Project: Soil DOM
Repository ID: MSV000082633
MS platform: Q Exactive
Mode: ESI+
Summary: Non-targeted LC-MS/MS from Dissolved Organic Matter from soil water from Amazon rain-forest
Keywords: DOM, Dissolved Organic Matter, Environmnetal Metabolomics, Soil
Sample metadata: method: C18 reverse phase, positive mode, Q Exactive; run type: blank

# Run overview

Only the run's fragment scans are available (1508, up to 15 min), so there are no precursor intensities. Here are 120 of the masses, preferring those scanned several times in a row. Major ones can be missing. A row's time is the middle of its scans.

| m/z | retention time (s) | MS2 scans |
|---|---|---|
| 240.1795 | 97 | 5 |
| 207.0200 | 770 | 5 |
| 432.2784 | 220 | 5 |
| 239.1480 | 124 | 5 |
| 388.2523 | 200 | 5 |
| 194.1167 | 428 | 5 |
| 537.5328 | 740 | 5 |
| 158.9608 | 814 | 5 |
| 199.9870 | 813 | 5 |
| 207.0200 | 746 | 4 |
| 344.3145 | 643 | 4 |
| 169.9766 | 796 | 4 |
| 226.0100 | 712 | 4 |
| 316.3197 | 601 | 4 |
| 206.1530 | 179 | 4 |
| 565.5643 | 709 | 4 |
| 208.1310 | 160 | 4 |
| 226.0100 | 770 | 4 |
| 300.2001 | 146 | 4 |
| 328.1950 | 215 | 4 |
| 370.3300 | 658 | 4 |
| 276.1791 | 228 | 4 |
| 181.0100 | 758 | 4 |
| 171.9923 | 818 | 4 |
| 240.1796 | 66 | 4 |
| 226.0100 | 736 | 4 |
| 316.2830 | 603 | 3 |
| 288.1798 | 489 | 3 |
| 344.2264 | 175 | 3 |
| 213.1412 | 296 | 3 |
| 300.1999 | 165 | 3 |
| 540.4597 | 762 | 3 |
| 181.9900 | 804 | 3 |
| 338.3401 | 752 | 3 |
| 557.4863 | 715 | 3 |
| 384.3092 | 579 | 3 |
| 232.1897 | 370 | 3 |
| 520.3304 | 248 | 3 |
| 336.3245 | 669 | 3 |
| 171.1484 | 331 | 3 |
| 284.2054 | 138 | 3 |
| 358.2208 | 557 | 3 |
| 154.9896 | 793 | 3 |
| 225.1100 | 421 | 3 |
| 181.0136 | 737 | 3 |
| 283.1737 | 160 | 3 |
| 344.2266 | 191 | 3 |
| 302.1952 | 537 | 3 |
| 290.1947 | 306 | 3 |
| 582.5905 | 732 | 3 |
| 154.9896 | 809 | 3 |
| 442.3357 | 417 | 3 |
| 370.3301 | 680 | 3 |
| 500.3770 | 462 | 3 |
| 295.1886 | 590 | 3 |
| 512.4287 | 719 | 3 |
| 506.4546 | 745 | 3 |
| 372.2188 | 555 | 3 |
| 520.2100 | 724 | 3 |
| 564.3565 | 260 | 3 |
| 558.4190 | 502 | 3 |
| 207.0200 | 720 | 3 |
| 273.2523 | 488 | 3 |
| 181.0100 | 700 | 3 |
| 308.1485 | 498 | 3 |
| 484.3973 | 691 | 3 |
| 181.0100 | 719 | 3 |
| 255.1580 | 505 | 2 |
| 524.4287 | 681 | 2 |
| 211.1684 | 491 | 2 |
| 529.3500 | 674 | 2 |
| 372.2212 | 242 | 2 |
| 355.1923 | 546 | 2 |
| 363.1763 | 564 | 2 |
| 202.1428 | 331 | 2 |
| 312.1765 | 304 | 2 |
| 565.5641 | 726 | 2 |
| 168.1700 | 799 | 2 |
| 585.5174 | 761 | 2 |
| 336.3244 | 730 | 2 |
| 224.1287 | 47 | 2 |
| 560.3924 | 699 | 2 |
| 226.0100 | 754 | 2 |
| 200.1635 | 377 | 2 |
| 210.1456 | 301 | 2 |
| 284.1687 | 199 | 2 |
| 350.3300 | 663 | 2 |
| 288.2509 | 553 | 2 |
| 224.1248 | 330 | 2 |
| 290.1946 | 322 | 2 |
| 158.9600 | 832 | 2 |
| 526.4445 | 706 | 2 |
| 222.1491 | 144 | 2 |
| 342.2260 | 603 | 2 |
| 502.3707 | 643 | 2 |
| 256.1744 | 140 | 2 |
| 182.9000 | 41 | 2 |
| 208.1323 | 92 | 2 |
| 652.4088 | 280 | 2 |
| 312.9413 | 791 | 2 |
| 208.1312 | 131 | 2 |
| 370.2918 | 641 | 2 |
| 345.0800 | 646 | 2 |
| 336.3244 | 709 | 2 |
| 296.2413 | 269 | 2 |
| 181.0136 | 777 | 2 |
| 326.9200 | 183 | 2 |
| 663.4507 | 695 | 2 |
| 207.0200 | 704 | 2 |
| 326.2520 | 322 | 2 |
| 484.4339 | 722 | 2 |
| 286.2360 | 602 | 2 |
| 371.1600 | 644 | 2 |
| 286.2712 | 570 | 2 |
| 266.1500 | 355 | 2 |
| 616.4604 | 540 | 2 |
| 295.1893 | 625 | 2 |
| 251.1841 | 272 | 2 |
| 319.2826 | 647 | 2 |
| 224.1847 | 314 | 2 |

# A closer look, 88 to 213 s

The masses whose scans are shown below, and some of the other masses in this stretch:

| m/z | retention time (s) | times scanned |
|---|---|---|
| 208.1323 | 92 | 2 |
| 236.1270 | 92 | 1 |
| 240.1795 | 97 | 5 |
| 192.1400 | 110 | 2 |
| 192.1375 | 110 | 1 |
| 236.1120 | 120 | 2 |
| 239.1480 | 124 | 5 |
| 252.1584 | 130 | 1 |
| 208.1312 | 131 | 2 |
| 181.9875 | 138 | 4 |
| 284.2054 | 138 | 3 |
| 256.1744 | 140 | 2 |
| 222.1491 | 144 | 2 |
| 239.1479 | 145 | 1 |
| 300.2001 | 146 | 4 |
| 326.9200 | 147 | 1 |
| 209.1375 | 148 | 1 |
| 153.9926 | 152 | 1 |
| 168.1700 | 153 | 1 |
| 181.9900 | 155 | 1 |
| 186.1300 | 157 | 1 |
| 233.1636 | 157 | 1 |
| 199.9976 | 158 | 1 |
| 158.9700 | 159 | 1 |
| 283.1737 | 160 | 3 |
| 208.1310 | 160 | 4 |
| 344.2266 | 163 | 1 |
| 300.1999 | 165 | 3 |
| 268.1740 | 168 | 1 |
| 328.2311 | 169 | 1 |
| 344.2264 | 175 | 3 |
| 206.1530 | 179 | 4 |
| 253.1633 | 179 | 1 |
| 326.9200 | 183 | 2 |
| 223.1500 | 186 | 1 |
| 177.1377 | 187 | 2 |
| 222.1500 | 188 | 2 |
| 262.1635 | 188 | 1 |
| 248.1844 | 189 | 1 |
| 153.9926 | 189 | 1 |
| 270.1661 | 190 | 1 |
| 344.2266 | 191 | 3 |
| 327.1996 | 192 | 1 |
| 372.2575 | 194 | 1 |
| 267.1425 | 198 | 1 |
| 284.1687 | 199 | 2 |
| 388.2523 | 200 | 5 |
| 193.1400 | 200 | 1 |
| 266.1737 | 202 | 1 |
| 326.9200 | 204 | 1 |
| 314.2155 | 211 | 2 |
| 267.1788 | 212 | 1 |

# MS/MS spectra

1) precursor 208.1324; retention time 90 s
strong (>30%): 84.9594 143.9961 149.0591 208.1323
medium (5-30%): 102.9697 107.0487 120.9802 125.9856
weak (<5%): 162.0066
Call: Best ion formula, uncertain: C12H18NO2+. Much of the strong signal is not assigned to this ion.

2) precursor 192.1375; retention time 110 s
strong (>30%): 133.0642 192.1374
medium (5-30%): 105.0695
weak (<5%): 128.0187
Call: Best ion formula, uncertain: C12H18NO+. The call may need more than this one scan. Estimated probability 0.75.
Peak formulas, by exact mass:
- 192.1374 precursor
- 133.0642 C9H9O+ (loss of C3H9N)
- 105.0695 C8H9+ (loss of C4H9NO)

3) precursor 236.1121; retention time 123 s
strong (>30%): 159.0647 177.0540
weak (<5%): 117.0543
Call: [M+NH4]+ of C9H14O6, probably triacetin, CC(=O)OCC(COC(C)=O)OC(C)=O. Estimated probability 0.82.
Structure candidates for C9H14O6 [M+NH4]+, most likely first:
- triacetin, CC(=O)OCC(COC(C)=O)OC(C)=O: 0.82
- 1,1-diacetyloxypropan-2-yl acetate, CC(=O)OC(C)C(OC(C)=O)OC(C)=O: 0.07
- none of these: 0.11
Peak formulas, by exact mass:
- 159.0647 C7H11O4+ (loss of C2H7NO2)

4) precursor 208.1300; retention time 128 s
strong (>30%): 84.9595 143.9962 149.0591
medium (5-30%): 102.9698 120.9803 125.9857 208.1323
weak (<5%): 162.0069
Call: The ion is C10H19NNaO2+. This ion alone may not settle the call. Much of the strong signal is not assigned to this ion.

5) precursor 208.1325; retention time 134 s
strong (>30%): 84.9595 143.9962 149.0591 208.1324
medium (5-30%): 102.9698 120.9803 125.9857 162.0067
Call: Best ion formula, uncertain: C12H18NO2+. Much of the strong signal is not assigned to this ion.

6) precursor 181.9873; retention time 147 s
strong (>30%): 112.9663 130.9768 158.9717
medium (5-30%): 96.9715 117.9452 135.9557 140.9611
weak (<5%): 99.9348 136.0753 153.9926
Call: Reads as inorganic or metal-containing ion. Estimated probability 0.80.

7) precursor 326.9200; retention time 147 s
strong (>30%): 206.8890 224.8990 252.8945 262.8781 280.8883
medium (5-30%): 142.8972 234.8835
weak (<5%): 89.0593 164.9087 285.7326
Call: Reads as inorganic or metal-containing ion. Estimated probability 0.80.

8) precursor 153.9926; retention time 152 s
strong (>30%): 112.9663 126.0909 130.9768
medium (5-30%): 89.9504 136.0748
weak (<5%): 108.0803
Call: Reads as inorganic or metal-containing ion. Estimated probability 0.80.

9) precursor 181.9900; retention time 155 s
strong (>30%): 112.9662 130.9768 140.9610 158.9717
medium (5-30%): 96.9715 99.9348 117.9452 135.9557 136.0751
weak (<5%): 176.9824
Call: Reads as inorganic or metal-containing ion. Estimated probability 0.80.

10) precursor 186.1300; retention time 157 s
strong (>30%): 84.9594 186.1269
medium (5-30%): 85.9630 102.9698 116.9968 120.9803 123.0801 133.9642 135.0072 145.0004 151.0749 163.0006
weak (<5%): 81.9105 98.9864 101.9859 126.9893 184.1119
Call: Not annotated.

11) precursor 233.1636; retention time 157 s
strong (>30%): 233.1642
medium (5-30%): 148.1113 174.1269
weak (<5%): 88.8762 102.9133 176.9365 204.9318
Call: Ion C14H21N2O+, likely [M+H]+ of C14H20N2O; structure open. Estimated probability 0.72.
Peak formulas, by exact mass:
- 233.1642 precursor
- 174.1269 C12H16N+ (loss of C2H5NO)
- 148.1113 C10H14N+ (loss of C4H7NO)

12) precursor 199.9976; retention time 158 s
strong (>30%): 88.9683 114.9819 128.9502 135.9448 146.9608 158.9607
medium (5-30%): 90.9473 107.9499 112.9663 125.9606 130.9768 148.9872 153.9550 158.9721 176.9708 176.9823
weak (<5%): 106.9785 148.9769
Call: Reads as inorganic or metal-containing ion. Estimated probability 0.80.

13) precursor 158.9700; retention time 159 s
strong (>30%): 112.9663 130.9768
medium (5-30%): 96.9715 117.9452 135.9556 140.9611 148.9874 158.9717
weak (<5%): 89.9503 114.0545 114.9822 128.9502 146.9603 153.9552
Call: Reads as inorganic or metal-containing ion. Estimated probability 0.65.

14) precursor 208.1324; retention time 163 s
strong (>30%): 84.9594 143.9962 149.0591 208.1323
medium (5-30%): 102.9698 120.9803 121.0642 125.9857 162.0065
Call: Best ion formula, uncertain: C12H18NO2+. Much of the strong signal is not assigned to this ion.

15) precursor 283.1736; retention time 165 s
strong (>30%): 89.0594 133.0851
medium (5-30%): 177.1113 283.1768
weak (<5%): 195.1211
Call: [M+H]+ of C12H26O7, probably Hexaethylene glycol, OCCOCCOCCOCCOCCOCCO. Estimated probability 0.83.
Structure candidates for C12H26O7 [M+H]+, most likely first:
- Hexaethylene glycol, OCCOCCOCCOCCOCCOCCO: 0.83
- none of these: 0.17
Peak formulas, by exact mass:
- 283.1768 precursor
- 177.1113 C8H17O4+
- 133.0851 C6H13O3+
- 89.0594 C4H9O2+

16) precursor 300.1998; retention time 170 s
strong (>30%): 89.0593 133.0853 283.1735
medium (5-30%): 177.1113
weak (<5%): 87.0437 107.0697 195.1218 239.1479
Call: Elutes with scan 15, and the two masses fit one molecule, C12H26O7, as [M+H]+ there and [M+NH4]+ here. [M+NH4]+ of C12H26O7: Hexaethylene glycol, OCCOCCOCCOCCOCCOCCO. Estimated probability 0.95. Class: Organooxygen compounds.
Structure candidates for C12H26O7 [M+NH4]+, most likely first:
- Hexaethylene glycol, OCCOCCOCCOCCOCCOCCO: 0.95
- none of these: 0.05
Peak formulas, by exact mass:
- 283.1735 C12H27O7+ (loss of NH3)
- 133.0853 C6H13O3+
- 89.0593 C4H9O2+

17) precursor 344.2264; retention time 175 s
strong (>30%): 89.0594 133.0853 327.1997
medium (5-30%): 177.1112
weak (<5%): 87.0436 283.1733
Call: [M+NH4]+ of C14H30O8: heptaethylene glycol, OCCOCCOCCOCCOCCOCCOCCO. Estimated probability 0.96.
Structure candidates for C14H30O8 [M+NH4]+, most likely first:
- heptaethylene glycol, OCCOCCOCCOCCOCCOCCOCCO: 0.96
- none of these: 0.04
Peak formulas, by exact mass:
- 327.1997 C14H31O8+ (loss of NH3)
- 283.1733 C12H27O7+ (loss of C2H7NO)
- 177.1112 C8H17O4+
- 133.0853 C6H13O3+
- 89.0594 C4H9O2+

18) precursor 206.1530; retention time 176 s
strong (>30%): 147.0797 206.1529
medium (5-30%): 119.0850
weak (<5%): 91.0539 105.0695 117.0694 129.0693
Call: The ion is C13H20NO+. Estimated probability 1.00.
Structure candidates, most likely first:
- CC(=O)c1ccc(CC[N+](C)(C)C)cc1 as [M]+ (in silico): 0.13
- CCCNC1CCc2c(O)cccc2C1 as [M+H]+: 0.13
- none of these: 0.74
Peak formulas, by exact mass:
- 206.1529 precursor
- 147.0797 C10H11O+ (loss of C3H9N)
- 119.0850 C9H11+ (loss of C4H9NO)
- 91.0539 C7H7+

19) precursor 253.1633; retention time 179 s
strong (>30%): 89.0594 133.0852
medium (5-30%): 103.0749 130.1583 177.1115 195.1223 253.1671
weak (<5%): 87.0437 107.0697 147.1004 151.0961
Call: Ion C11H25O6+, likely [M+H]+ of C11H24O6; structure open. Estimated probability 0.99.
Structure candidates for C11H24O6 [M+H]+, most likely first:
- CC(CO)OCCOCCOCCOCCO (in silico): 0.11
- none of these: 0.89
Peak formulas, by exact mass:
- 195.1223 C8H19O5+ (loss of C3H6O)
- 177.1115 C8H17O4+ (loss of C3H8O2)
- 133.0852 C6H13O3+
- 103.0749 C5H11O2+
- 89.0594 C4H9O2+

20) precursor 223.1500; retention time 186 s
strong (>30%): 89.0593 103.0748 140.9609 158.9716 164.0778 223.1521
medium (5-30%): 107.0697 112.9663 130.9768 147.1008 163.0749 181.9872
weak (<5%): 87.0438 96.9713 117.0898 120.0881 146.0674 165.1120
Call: Losses from the precursor: C3H9N to 164.0778. Low-mass fragments fit 147.1008 C7H15O3+.

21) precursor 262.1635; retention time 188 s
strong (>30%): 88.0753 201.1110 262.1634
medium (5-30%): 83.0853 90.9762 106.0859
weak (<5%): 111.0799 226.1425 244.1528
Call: Ion C12H24NO5+, likely [M+H]+ of C12H23NO5; structure open. Estimated probability 0.97.
Structure candidates for C12H23NO5 [M+H]+, most likely first:
- O=C(O)CCCCCCC(=O)OCCNCCO (in silico): 0.13
- O=C(O)CCCCCCC(=O)N(CCO)CCO (in silico): 0.06
- none of these: 0.81
Peak formulas, by exact mass:
- 262.1634 precursor
- 244.1528 C12H22NO4+ (loss of H2O)
- 201.1110 C10H17O4+ (loss of C2H7NO)
- 106.0859 C4H12NO2+
- 88.0753 C4H10NO+
- 83.0853 C6H11+

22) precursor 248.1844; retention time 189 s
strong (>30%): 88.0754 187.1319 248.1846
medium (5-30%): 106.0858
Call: Ion C12H26NO4+, likely [M+H]+ of C12H25NO4; structure open. Estimated probability 0.95.
Structure candidates for C12H25NO4 [M+H]+, most likely first:
- O=C(CCCCCCCO)N(CCO)CCO (in silico): 0.10
- O=C(CCCCCCCO)OCCNCCO (in silico): 0.04
- none of these: 0.86
Peak formulas, by exact mass:
- 248.1846 precursor
- 187.1319 C10H19O3+ (loss of C2H7NO)
- 106.0858 C4H12NO2+
- 88.0754 C4H10NO+

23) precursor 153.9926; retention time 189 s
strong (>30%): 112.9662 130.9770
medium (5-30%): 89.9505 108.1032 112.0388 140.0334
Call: Reads as inorganic or metal-containing ion. Estimated probability 0.80.

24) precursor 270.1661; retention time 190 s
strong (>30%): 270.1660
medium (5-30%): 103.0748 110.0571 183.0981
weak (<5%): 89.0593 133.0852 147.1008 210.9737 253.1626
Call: Elutes with scan 22, and the two masses fit one molecule, C12H25NO4, as [M+H]+ there and [M+Na]+ here. The ion is then C12H25NNaO4+.
Peak formulas, by exact mass:
- 270.1660 precursor
- 183.0981 C8H16NaO3+ (loss of C4H9NO)
- 147.1008 C7H15O3+
- 133.0852 C6H13O3+
- 110.0571 C4H9NNaO+
- 103.0748 C5H11O2+
- 89.0593 C4H9O2+

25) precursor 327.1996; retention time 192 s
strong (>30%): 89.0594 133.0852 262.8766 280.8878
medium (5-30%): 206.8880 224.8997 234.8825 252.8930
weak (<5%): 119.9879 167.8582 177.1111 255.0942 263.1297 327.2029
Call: Tentatively heptaethylene glycol, OCCOCCOCCOCCOCCOCCOCCO (C14H30O8, [M+H]+). Estimated probability 0.63.
Structure candidates for C14H30O8 [M+H]+, most likely first:
- heptaethylene glycol, OCCOCCOCCOCCOCCOCCOCCO: 0.63
- none of these: 0.37
Peak formulas, by exact mass:
- 327.2029 precursor
- 177.1111 C8H17O4+
- 133.0852 C6H13O3+
- 89.0594 C4H9O2+

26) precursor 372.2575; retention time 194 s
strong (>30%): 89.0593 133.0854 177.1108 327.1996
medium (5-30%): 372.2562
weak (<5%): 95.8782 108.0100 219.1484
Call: Ion C16H38NO8+, likely [M+NH4]+ of C16H34O8; structure open. Estimated probability 0.94. Class: Organooxygen compounds.
Structure candidates for C16H34O8 [M+NH4]+, most likely first:
- CCOCCOCCOCCOCCOCCOCCOCCO: 0.20
- none of these: 0.80
Peak formulas, by exact mass:
- 372.2562 precursor
- 327.1996 C14H31O8+ (loss of C2H7N)
- 177.1108 C8H17O4+
- 133.0854 C6H13O3+
- 89.0593 C4H9O2+

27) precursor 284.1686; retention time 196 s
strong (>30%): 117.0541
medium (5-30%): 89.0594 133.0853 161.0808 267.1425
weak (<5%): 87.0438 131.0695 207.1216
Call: Tentatively COC(=O)COCCOCCOCCOCCO (C11H22O7, [M+NH4]+). Estimated probability 0.69.
Structure candidates for C11H22O7 [M+NH4]+, most likely first:
- COC(=O)COCCOCCOCCOCCO: 0.69
- none of these: 0.31
Peak formulas, by exact mass:
- 267.1425 C11H23O7+ (loss of NH3)
- 133.0853 C6H13O3+
- 117.0541 C5H9O3+
- 89.0594 C4H9O2+

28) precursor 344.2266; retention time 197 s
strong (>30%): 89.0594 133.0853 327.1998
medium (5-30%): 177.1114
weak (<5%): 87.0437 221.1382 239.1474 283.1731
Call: Appears at about the same time as scan 25, and the two masses fit one molecule, C14H30O8, as [M+H]+ there and [M+NH4]+ here. [M+NH4]+ of C14H30O8: heptaethylene glycol, OCCOCCOCCOCCOCCOCCOCCO. Estimated probability 0.96. Class: Organooxygen compounds.
Structure candidates for C14H30O8 [M+NH4]+, most likely first:
- heptaethylene glycol, OCCOCCOCCOCCOCCOCCOCCO: 0.96
- none of these: 0.04
Peak formulas, by exact mass:
- 327.1998 C14H31O8+ (loss of NH3)
- 177.1114 C8H17O4+
- 133.0853 C6H13O3+
- 89.0594 C4H9O2+

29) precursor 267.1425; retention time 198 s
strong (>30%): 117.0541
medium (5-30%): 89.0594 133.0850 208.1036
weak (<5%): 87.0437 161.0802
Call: Appears at about the same time as scan 27, and together they fit one molecule, C11H22O7, as [M+NH4]+ there and [M+H]+ here. The ion is then C11H23O7+.
Structure candidates for C11H22O7 [M+H]+, most likely first:
- COC(=O)COCCOCCOCCOCCO: 0.37
- none of these: 0.63
Peak formulas, by exact mass:
- 133.0850 C6H13O3+
- 117.0541 C5H9O3+
- 89.0594 C4H9O2+

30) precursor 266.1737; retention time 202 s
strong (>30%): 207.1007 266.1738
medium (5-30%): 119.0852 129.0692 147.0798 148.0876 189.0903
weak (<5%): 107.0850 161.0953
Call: The ion is C15H24NO3+. Estimated probability 1.00.
Peak formulas, by exact mass:
- 266.1738 precursor
- 207.1007 C12H15O3+ (loss of C3H9N)
- 189.0903 C12H13O2+
- 161.0953 C11H13O+
- 148.0876 C10H12O+•
- 147.0798 C10H11O+
- 129.0692 C10H9+
- 119.0852 C9H11+

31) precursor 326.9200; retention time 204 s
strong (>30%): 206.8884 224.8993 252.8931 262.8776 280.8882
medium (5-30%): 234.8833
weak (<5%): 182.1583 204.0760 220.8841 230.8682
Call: Reads as inorganic or metal-containing ion. Estimated probability 0.80.

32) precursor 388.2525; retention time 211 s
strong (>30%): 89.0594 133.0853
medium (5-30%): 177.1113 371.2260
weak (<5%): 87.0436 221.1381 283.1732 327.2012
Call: [M+NH4]+ of C16H34O9: Octaethylene glycol, OCCOCCOCCOCCOCCOCCOCCOCCO. Estimated probability 0.91. Class: Organooxygen compounds.
Structure candidates for C16H34O9 [M+NH4]+, most likely first:
- Octaethylene glycol, OCCOCCOCCOCCOCCOCCOCCOCCO: 0.91
- none of these: 0.09
Peak formulas, by exact mass:
- 371.2260 C16H35O9+ (loss of NH3)
- 177.1113 C8H17O4+
- 133.0853 C6H13O3+
- 89.0594 C4H9O2+
- 87.0436 C4H7O2+

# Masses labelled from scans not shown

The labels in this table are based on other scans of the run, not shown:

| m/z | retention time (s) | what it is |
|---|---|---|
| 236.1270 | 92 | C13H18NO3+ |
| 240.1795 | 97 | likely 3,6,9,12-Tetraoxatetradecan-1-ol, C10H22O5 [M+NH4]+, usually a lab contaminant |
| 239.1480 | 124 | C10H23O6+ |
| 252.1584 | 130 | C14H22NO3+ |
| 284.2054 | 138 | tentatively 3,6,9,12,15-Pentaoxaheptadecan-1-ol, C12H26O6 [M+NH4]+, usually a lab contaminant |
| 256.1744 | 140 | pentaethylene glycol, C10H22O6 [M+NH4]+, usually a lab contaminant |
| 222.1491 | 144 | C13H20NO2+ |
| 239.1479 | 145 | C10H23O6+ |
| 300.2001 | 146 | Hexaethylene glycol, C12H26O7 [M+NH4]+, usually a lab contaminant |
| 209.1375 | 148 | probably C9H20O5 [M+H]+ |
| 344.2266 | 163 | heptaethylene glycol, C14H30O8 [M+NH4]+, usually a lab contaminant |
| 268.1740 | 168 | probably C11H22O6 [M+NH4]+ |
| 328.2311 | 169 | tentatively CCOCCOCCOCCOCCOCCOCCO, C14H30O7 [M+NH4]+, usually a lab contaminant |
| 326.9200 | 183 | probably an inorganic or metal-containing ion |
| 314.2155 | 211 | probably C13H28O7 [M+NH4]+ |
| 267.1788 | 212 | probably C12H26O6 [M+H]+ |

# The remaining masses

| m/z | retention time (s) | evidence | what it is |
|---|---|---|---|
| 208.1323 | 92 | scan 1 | tentatively C12H18NO2+ (the spectrum may be mixed) |
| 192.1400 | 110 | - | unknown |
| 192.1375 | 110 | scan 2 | tentatively C12H18NO+ |
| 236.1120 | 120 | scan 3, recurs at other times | likely triacetin, C9H14O6 [M+NH4]+ (perhaps background, or a peak's tail) |
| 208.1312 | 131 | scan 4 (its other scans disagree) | probably C10H19NNaO2+ (the spectrum may be mixed) |
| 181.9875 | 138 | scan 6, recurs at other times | probably an inorganic or metal-containing ion (perhaps background, or a peak's tail) |
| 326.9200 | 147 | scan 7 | probably an inorganic or metal-containing ion |
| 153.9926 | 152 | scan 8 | probably an inorganic or metal-containing ion |
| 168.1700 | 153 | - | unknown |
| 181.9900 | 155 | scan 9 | probably an inorganic or metal-containing ion |
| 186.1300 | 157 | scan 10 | unknown |
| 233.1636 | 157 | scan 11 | probably C14H20N2O [M+H]+ |
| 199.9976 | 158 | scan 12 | probably an inorganic or metal-containing ion |
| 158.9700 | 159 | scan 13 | probably an inorganic or metal-containing ion |
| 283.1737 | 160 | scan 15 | likely Hexaethylene glycol, C12H26O7 [M+H]+, usually a lab contaminant |
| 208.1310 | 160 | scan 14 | tentatively C12H18NO2+ (the spectrum may be mixed) |
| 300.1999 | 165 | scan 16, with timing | probably [M+NH4]+ of the molecule that gives 283.1737 (likely Hexaethylene glycol), usually a lab contaminant |
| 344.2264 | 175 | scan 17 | heptaethylene glycol, C14H30O8 [M+NH4]+, usually a lab contaminant |
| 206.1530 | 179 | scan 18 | C13H20NO+ |
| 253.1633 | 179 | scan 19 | probably C11H24O6 [M+H]+ |
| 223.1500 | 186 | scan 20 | unknown |
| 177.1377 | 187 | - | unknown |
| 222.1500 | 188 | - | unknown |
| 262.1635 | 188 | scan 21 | probably C12H23NO5 [M+H]+ |
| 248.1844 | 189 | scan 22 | probably C12H25NO4 [M+H]+ |
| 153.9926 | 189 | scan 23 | probably an inorganic or metal-containing ion |
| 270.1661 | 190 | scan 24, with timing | probably [M+Na]+ of the molecule that gives 248.1844 (C12H25NO4) |
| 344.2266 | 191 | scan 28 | heptaethylene glycol, C14H30O8 [M+NH4]+, usually a lab contaminant |
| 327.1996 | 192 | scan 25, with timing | probably [M+H]+ of the molecule that gives 344.2266 (heptaethylene glycol), usually a lab contaminant |
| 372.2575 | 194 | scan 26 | probably C16H34O8 [M+NH4]+ |
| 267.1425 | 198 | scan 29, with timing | probably [M+H]+ of the molecule that gives 284.1687 (tentatively COC(=O)COCCOCCOCCOCCO), usually a lab contaminant |
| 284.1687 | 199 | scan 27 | tentatively COC(=O)COCCOCCOCCOCCO, C11H22O7 [M+NH4]+, usually a lab contaminant |
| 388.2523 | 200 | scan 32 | Octaethylene glycol, C16H34O9 [M+NH4]+, usually a lab contaminant |
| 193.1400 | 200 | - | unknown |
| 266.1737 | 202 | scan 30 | C15H24NO3+ |
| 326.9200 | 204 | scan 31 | probably an inorganic or metal-containing ion |

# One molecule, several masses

- At 160 s, 2 masses probably come from one molecule, likely Hexaethylene glycol (C12H26O7), usually a lab contaminant: 283.1737 [M+H]+ and 300.1999 [M+NH4]+.
- At 189 s, 2 masses probably come from one molecule, C12H25NO4: 248.1844 [M+H]+ and 270.1661 [M+Na]+.
- At 191 s, 2 masses probably come from one molecule, heptaethylene glycol (C14H30O8), usually a lab contaminant: 344.2266 [M+NH4]+ and 327.1996 [M+H]+.
- At 199 s, 2 masses probably come from one molecule, tentatively COC(=O)COCCOCCOCCOCCO (C11H22O7), usually a lab contaminant: 284.1687 [M+NH4]+ and 267.1425 [M+H]+.